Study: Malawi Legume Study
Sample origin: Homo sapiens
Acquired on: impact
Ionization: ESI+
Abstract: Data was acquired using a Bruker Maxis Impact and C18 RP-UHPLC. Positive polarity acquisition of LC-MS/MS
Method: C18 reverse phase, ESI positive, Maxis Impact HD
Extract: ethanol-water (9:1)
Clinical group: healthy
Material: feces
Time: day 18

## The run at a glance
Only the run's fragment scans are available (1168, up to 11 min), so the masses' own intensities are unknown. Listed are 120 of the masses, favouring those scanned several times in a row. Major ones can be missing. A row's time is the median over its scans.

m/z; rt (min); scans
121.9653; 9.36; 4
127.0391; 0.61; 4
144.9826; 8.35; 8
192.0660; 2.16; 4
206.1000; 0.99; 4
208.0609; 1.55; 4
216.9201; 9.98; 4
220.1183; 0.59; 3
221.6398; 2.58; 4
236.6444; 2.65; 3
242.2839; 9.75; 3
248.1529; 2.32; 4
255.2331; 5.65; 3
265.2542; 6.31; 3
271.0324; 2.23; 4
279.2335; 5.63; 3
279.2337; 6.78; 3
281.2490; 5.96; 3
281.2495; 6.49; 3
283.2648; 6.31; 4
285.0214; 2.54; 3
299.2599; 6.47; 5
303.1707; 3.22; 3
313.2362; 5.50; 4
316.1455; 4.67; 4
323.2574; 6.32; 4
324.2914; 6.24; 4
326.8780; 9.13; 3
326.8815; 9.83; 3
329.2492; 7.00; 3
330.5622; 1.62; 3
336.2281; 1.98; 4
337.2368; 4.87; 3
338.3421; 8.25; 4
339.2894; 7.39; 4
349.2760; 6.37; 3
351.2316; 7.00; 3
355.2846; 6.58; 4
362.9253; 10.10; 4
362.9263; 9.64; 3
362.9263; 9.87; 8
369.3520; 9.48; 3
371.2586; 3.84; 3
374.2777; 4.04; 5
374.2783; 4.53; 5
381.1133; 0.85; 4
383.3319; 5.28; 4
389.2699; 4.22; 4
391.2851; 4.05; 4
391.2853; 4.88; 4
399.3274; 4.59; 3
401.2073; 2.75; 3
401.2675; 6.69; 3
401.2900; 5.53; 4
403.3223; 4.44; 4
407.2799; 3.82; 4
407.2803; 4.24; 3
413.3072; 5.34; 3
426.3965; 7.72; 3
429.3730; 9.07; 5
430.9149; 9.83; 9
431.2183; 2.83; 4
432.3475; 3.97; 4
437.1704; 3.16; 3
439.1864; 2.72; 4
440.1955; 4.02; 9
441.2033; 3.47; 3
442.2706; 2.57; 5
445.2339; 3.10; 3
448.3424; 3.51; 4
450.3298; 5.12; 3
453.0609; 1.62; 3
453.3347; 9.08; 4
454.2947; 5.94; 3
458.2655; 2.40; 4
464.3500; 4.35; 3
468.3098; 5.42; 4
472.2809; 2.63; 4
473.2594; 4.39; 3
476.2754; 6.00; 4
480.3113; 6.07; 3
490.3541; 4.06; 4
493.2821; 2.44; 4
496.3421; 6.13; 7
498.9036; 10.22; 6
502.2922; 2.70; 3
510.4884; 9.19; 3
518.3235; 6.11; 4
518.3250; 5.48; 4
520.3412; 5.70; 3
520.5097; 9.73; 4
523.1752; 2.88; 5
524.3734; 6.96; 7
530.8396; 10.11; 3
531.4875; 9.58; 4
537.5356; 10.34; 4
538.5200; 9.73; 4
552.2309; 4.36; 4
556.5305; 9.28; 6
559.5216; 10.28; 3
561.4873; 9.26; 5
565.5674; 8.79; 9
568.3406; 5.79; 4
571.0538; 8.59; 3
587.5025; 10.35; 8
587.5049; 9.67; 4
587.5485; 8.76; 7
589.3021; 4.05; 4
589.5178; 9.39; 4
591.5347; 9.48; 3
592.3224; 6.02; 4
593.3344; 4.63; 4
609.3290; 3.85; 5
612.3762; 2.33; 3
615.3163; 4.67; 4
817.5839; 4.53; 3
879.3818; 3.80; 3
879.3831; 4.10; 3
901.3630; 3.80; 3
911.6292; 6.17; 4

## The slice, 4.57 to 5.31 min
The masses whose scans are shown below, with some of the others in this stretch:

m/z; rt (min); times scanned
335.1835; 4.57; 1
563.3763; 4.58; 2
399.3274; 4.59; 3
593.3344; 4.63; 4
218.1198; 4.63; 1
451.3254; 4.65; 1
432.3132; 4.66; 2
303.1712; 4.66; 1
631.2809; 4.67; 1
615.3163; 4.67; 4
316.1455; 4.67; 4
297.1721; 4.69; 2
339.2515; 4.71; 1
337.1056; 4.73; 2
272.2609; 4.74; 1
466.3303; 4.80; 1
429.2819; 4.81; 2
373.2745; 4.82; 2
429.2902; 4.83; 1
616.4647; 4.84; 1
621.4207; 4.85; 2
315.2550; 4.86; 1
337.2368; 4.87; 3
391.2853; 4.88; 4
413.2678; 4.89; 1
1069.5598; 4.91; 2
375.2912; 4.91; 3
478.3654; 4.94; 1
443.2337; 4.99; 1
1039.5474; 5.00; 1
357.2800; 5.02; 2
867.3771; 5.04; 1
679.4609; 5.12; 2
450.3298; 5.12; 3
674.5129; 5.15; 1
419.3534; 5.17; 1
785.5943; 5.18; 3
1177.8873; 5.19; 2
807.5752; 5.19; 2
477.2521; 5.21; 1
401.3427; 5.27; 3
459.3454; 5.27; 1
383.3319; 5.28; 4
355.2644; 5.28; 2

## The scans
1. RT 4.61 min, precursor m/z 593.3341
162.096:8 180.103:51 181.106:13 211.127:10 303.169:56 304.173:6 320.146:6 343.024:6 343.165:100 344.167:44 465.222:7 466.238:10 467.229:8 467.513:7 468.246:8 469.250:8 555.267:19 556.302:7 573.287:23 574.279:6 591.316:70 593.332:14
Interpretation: [M+H]+ of C33H44N4O6; best candidate, uncertain: Urobilinogen, CCC1=C(C)C(Cc2[nH]c(Cc3[nH]c(CC4NC(=O)C(C)=C4CC)c(C)c3CCC(=O)O)c(CCC(=O)O)c2C)NC1=O. Confidence 0.58.
Possible structures for C33H44N4O6 [M+H]+ (probability):
  Urobilinogen, CCC1=C(C)C(Cc2[nH]c(Cc3[nH]c(CC4NC(=O)C(C)=C4CC)c(C)c3CCC(=O)O)c(CCC(=O)O)c2C)NC1=O (58%)
  CCC1=C(C)C(Cc2[nH]c(Cc3[nH]c(CC4NC(=O)C(CC)=C4C)c(C)c3CCC(=O)O)c(CCC(=O)O)c2C)NC1=O (5%)
  other (37%)

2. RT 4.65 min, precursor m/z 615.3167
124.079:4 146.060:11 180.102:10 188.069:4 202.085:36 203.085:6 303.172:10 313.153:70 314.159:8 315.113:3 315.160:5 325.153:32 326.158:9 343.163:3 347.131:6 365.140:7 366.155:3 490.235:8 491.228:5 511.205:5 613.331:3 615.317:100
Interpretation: Elutes with scan 1, and together they fit one molecule, C33H44N4O6, as [M+H]+ there and [M+Na]+ here. [M+Na]+ of C33H44N4O6; best candidate, uncertain: Urobilinogen, CCC1=C(C)C(Cc2[nH]c(Cc3[nH]c(CC4NC(=O)C(C)=C4CC)c(C)c3CCC(=O)O)c(CCC(=O)O)c2C)NC1=O. Confidence 0.53.
Possible structures for C33H44N4O6 [M+Na]+ (probability):
  Urobilinogen, CCC1=C(C)C(Cc2[nH]c(Cc3[nH]c(CC4NC(=O)C(C)=C4CC)c(C)c3CCC(=O)O)c(CCC(=O)O)c2C)NC1=O (53%)
  CCC1=C(C)C(Cc2[nH]c(Cc3[nH]c(CC4NC(=O)C(CC)=C4C)c(C)c3CCC(=O)O)c(CCC(=O)O)c2C)NC1=O (16%)
  other (31%)

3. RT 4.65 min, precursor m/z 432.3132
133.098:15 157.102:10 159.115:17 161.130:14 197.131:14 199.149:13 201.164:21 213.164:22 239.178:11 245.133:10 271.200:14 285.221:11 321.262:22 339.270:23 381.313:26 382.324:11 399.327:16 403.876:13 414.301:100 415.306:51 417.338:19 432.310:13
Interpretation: Fragment formulas: 414.301 C26H40NO3+, 339.270 C24H35O+, 321.262 C24H33+. Best ion formula, uncertain: C26H42NO4+.

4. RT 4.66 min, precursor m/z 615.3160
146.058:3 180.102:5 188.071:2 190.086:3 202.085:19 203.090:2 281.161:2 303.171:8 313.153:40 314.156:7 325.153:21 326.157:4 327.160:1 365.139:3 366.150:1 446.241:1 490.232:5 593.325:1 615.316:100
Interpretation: Appears at about the same time as scan 1, and together they fit one molecule, C33H44N4O6, as [M+H]+ there and [M+Na]+ here. [M+Na]+ of C33H44N4O6; best candidate, uncertain: Urobilinogen, CCC1=C(C)C(Cc2[nH]c(Cc3[nH]c(CC4NC(=O)C(C)=C4CC)c(C)c3CCC(=O)O)c(CCC(=O)O)c2C)NC1=O. Confidence 0.67.
Possible structures for C33H44N4O6 [M+Na]+ (probability):
  Urobilinogen, CCC1=C(C)C(Cc2[nH]c(Cc3[nH]c(CC4NC(=O)C(C)=C4CC)c(C)c3CCC(=O)O)c(CCC(=O)O)c2C)NC1=O (67%)
  CCC1=C(C)C(Cc2[nH]c(Cc3[nH]c(CC4NC(=O)C(CC)=C4C)c(C)c3CCC(=O)O)c(CCC(=O)O)c2C)NC1=O (9%)
  other (24%)

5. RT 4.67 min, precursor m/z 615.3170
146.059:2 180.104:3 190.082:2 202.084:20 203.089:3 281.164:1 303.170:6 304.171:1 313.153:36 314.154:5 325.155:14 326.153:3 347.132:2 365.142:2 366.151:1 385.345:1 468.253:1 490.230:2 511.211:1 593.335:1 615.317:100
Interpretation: Elutes with scan 1, and together they fit one molecule, C33H44N4O6, as [M+H]+ there and [M+Na]+ here. [M+Na]+ of C33H44N4O6, probably Urobilinogen, CCC1=C(C)C(Cc2[nH]c(Cc3[nH]c(CC4NC(=O)C(C)=C4CC)c(C)c3CCC(=O)O)c(CCC(=O)O)c2C)NC1=O. Confidence 0.70.
Possible structures for C33H44N4O6 [M+Na]+ (probability):
  Urobilinogen, CCC1=C(C)C(Cc2[nH]c(Cc3[nH]c(CC4NC(=O)C(C)=C4CC)c(C)c3CCC(=O)O)c(CCC(=O)O)c2C)NC1=O (70%)
  CCC1=C(C)C(Cc2[nH]c(Cc3[nH]c(CC4NC(=O)C(CC)=C4C)c(C)c3CCC(=O)O)c(CCC(=O)O)c2C)NC1=O (8%)
  other (22%)

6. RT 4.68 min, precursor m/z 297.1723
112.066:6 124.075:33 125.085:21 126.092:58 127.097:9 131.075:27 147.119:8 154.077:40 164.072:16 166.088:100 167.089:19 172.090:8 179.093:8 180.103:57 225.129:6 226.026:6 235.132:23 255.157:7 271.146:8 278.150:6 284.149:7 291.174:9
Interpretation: Best ion formula, uncertain: C16H25O5+. This spectrum alone may not be enough to confirm it. Some main peaks are unassigned, so the spectrum may be mixed.

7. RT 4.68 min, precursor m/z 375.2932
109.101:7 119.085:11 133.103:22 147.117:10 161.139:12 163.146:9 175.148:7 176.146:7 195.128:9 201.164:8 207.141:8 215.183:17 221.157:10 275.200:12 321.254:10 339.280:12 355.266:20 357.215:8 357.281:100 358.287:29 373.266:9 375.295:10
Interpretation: Best ion formula, uncertain: C24H39O3+. Confidence 0.80.

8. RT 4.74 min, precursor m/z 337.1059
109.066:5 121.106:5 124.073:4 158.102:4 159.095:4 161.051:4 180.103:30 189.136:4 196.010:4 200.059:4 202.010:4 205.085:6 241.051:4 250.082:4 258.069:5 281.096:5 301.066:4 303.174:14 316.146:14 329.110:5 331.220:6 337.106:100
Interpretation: Ion formula C18H18NaO5+; adduct and structure open. Another ion of the same compound would help confirm this.

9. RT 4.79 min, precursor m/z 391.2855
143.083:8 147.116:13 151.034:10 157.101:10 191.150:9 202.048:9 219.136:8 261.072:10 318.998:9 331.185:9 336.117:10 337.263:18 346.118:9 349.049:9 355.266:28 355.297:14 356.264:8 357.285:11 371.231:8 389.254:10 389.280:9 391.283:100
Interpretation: Best ion formula, uncertain: C24H39O4+.

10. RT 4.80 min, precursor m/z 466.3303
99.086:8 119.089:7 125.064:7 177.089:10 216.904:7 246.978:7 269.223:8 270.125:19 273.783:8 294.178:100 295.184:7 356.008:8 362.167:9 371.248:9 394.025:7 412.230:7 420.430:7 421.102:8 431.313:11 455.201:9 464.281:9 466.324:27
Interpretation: Not annotated.

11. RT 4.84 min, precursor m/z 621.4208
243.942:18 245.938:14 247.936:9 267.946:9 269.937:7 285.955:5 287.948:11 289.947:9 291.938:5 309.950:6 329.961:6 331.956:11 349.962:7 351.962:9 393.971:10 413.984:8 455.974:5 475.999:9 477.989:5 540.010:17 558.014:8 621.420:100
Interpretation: Best ion formula, uncertain: C30H62NaO11+. Another ion of the same compound would help confirm this.

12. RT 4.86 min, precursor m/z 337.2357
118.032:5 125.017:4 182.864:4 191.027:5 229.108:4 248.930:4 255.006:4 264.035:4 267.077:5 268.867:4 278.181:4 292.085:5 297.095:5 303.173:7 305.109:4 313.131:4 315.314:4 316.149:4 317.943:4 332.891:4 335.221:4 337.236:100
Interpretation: Best ion formula, uncertain: C20H33O4+. A better scan would help confirm this.

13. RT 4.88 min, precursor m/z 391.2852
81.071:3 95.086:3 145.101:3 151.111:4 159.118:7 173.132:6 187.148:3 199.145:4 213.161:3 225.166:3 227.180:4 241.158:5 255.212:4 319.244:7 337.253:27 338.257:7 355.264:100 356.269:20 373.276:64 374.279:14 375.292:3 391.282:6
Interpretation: Fragment formulas: 373.276 C24H37O3+, 355.264 C24H35O2+, 337.253 C24H33O+, 319.244 C24H31+, 159.118 C12H15+. [M+H]+ of C24H38O4; best candidate, uncertain: 12-Ketolithocholic acid, CC(CCC(=O)O)C1CCC2C3CCC4CC(O)CCC4(C)C3CC(=O)C12C. Confidence 0.56.
Possible structures for C24H38O4 [M+H]+ (probability):
  12-Ketolithocholic acid, CC(CCC(=O)O)C1CCC2C3CCC4CC(O)CCC4(C)C3CC(=O)C12C (56%)
  CC(CCC(=O)O)C1CCC2C3CCC4CCCCC4(C)C3C(=O)C(O)C12C (7%)
  3beta-Hydroxy-11-oxo-5beta-cholan-24-oic Acid, CC(CCC(=O)O)C1CCC2C3CCC4CC(O)CCC4(C)C3C(=O)CC12C (4%)
  3a,7k-chenodeoxy-cholic-acid, CC(CCC(=O)O)C1CCC2C3C(=O)CC4CC(O)CCC4(C)C3CCC12C (4%)
  7beta-Hydroxy-12-oxo-5beta-cholan-24-oic Acid, CC(CCC(=O)O)C1CCC2C3C(O)CC4CCCCC4(C)C3CC(=O)C12C (4%)
  other (25%)

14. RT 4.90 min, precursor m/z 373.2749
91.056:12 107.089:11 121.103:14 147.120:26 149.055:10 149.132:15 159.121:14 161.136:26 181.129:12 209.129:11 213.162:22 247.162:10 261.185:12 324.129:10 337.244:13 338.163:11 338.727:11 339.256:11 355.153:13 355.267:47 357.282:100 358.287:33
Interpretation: Appears at about the same time as scan 13, and the two masses fit one molecule, C24H38O4, as [M+H]+ there and [M+H-H2O]+ here. That would make the ion C24H37O3+.

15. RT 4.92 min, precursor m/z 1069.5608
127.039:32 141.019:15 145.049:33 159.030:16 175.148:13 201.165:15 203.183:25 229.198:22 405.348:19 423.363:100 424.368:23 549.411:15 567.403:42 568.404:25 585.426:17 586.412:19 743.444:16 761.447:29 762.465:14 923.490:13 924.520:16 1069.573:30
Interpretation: Fragment formulas: 423.363 C30H47O+, 145.049 C6H9O4+, 127.039 C6H7O3+. [M+H]+ of C54H84O21; a weak lead is Soyasaponin bg, CC1=C(O)C(=O)CC(OC2CC(C)(C)CC3C4=CCC5C6(C)CCC(OC7OC(C(=O)O)C(O)C(O)C7OC7OC(CO)C(O)C(O)C7OC7OC(C)C(O)C(O)C7O)C(C)(CO)C6CCC5(C)C4(C)CCC23C)O1 or something close to it. Confidence 0.58.

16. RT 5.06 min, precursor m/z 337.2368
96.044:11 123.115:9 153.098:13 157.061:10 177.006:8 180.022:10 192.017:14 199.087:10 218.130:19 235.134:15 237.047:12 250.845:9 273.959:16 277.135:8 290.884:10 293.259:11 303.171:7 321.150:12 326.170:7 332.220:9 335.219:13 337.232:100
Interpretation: Best ion formula, uncertain: C20H33O4+. A better scan would help confirm this.

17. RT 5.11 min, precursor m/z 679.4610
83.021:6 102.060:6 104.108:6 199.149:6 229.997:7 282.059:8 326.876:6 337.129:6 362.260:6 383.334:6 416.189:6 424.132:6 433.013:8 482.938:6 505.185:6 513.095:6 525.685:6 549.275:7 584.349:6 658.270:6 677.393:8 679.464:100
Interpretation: Best ion formula, uncertain: C33H68NaO12+. Another ion of the same compound would help confirm this.

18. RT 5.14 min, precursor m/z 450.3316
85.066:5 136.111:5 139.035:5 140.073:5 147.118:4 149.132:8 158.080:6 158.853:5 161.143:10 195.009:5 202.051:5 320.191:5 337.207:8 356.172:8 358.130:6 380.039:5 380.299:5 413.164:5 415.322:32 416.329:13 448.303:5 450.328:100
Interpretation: Low-mass fragments fit 147.118 C11H15+, 85.066 C5H9O+.

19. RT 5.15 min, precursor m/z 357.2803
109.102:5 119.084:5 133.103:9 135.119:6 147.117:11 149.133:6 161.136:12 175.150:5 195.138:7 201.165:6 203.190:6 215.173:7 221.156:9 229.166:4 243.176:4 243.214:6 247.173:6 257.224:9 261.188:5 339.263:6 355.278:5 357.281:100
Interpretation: Ion formula C24H37O2+; adduct and structure open.

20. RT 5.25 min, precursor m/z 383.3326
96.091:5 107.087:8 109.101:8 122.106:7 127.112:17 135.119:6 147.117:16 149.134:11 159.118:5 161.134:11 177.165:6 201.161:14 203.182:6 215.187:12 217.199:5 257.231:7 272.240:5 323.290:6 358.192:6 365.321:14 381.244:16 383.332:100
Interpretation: Fragments: 365.321 C27H41+, 161.134 C12H17+, 149.134 C11H17+, 147.117 C11H15+, 127.112 C8H15O+, 109.101 C8H13+. Ion formula C27H43O+; adduct and structure open.

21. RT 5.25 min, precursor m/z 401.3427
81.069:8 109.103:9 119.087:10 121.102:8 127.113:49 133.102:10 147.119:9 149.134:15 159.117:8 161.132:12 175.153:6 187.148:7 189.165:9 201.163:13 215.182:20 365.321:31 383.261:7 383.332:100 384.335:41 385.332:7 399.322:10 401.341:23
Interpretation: [M+H]+ of C27H44O2; a weak lead is 24-oxocholesterol (LMST01010133), CC(C)C(=O)CCC(C)C1CCC2C3CC=C4CC(O)CCC4(C)C3CCC12C or something close to it. Confidence 0.56. Likely class: Steroids and steroid derivatives.
Possible structures for C27H44O2 [M+H]+ (probability):
  24-oxocholesterol (LMST01010133), CC(C)C(=O)CCC(C)C1CCC2C3CC=C4CC(O)CCC4(C)C3CCC12C (26%)
  other (74%)

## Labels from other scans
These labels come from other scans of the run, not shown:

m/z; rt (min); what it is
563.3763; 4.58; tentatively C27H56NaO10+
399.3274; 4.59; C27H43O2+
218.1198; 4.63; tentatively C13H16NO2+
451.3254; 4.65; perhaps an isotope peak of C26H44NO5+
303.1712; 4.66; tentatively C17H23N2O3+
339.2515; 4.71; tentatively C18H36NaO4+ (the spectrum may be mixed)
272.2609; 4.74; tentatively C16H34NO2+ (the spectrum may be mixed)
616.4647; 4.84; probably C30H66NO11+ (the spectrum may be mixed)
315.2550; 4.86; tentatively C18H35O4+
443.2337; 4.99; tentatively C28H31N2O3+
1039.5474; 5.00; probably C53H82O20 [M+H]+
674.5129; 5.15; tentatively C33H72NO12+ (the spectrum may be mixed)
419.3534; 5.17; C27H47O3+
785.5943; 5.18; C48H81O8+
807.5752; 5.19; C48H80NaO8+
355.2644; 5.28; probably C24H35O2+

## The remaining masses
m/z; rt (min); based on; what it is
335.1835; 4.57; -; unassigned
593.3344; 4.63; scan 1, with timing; probably [M+H]+ of the molecule that gives 615.3163 (likely Urobilinogen)
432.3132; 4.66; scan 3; tentatively C26H42NO4+
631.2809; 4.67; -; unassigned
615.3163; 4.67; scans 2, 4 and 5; likely Urobilinogen, C33H44N4O6 [M+Na]+
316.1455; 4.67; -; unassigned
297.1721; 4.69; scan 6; tentatively C16H25O5+ (the spectrum may be mixed)
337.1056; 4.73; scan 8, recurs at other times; probably C18H18NaO5+ (perhaps background, or a peak's tail)
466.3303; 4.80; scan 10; unassigned
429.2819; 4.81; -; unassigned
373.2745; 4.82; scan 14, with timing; probably [M+H-H2O]+ of the molecule that gives 391.2853 (tentatively 12-Ketolithocholic acid)
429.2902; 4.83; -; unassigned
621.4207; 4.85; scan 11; tentatively C30H62NaO11+
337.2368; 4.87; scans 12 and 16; tentatively C20H33O4+
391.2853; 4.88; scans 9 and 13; tentatively 12-Ketolithocholic acid, C24H38O4 [M+H]+
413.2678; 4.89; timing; probably [M+Na]+ of the molecule that gives 391.2853 (tentatively 12-Ketolithocholic acid)
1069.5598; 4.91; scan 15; tentatively Soyasaponin bg or an isomer, C54H84O21 [M+H]+
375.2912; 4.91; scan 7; tentatively C24H39O3+
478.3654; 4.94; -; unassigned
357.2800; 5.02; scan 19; probably C24H37O2+
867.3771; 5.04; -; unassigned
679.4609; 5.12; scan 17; tentatively C33H68NaO12+
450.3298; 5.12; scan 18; unassigned
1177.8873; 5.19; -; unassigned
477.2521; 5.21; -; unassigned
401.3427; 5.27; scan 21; tentatively 24-oxocholesterol (LMST01010133) or an isomer, C27H44O2 [M+H]+
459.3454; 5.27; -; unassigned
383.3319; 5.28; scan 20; probably C27H43O+

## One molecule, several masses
- At 4.67 min, 2 masses probably come from one molecule, likely Urobilinogen (C33H44N4O6): 615.3163 [M+Na]+ and 593.3344 [M+H]+.
- At 4.88 min, 3 masses probably come from one molecule, tentatively 12-Ketolithocholic acid (C24H38O4): 391.2853 [M+H]+, 413.2678 [M+Na]+ and 373.2745 [M+H-H2O]+.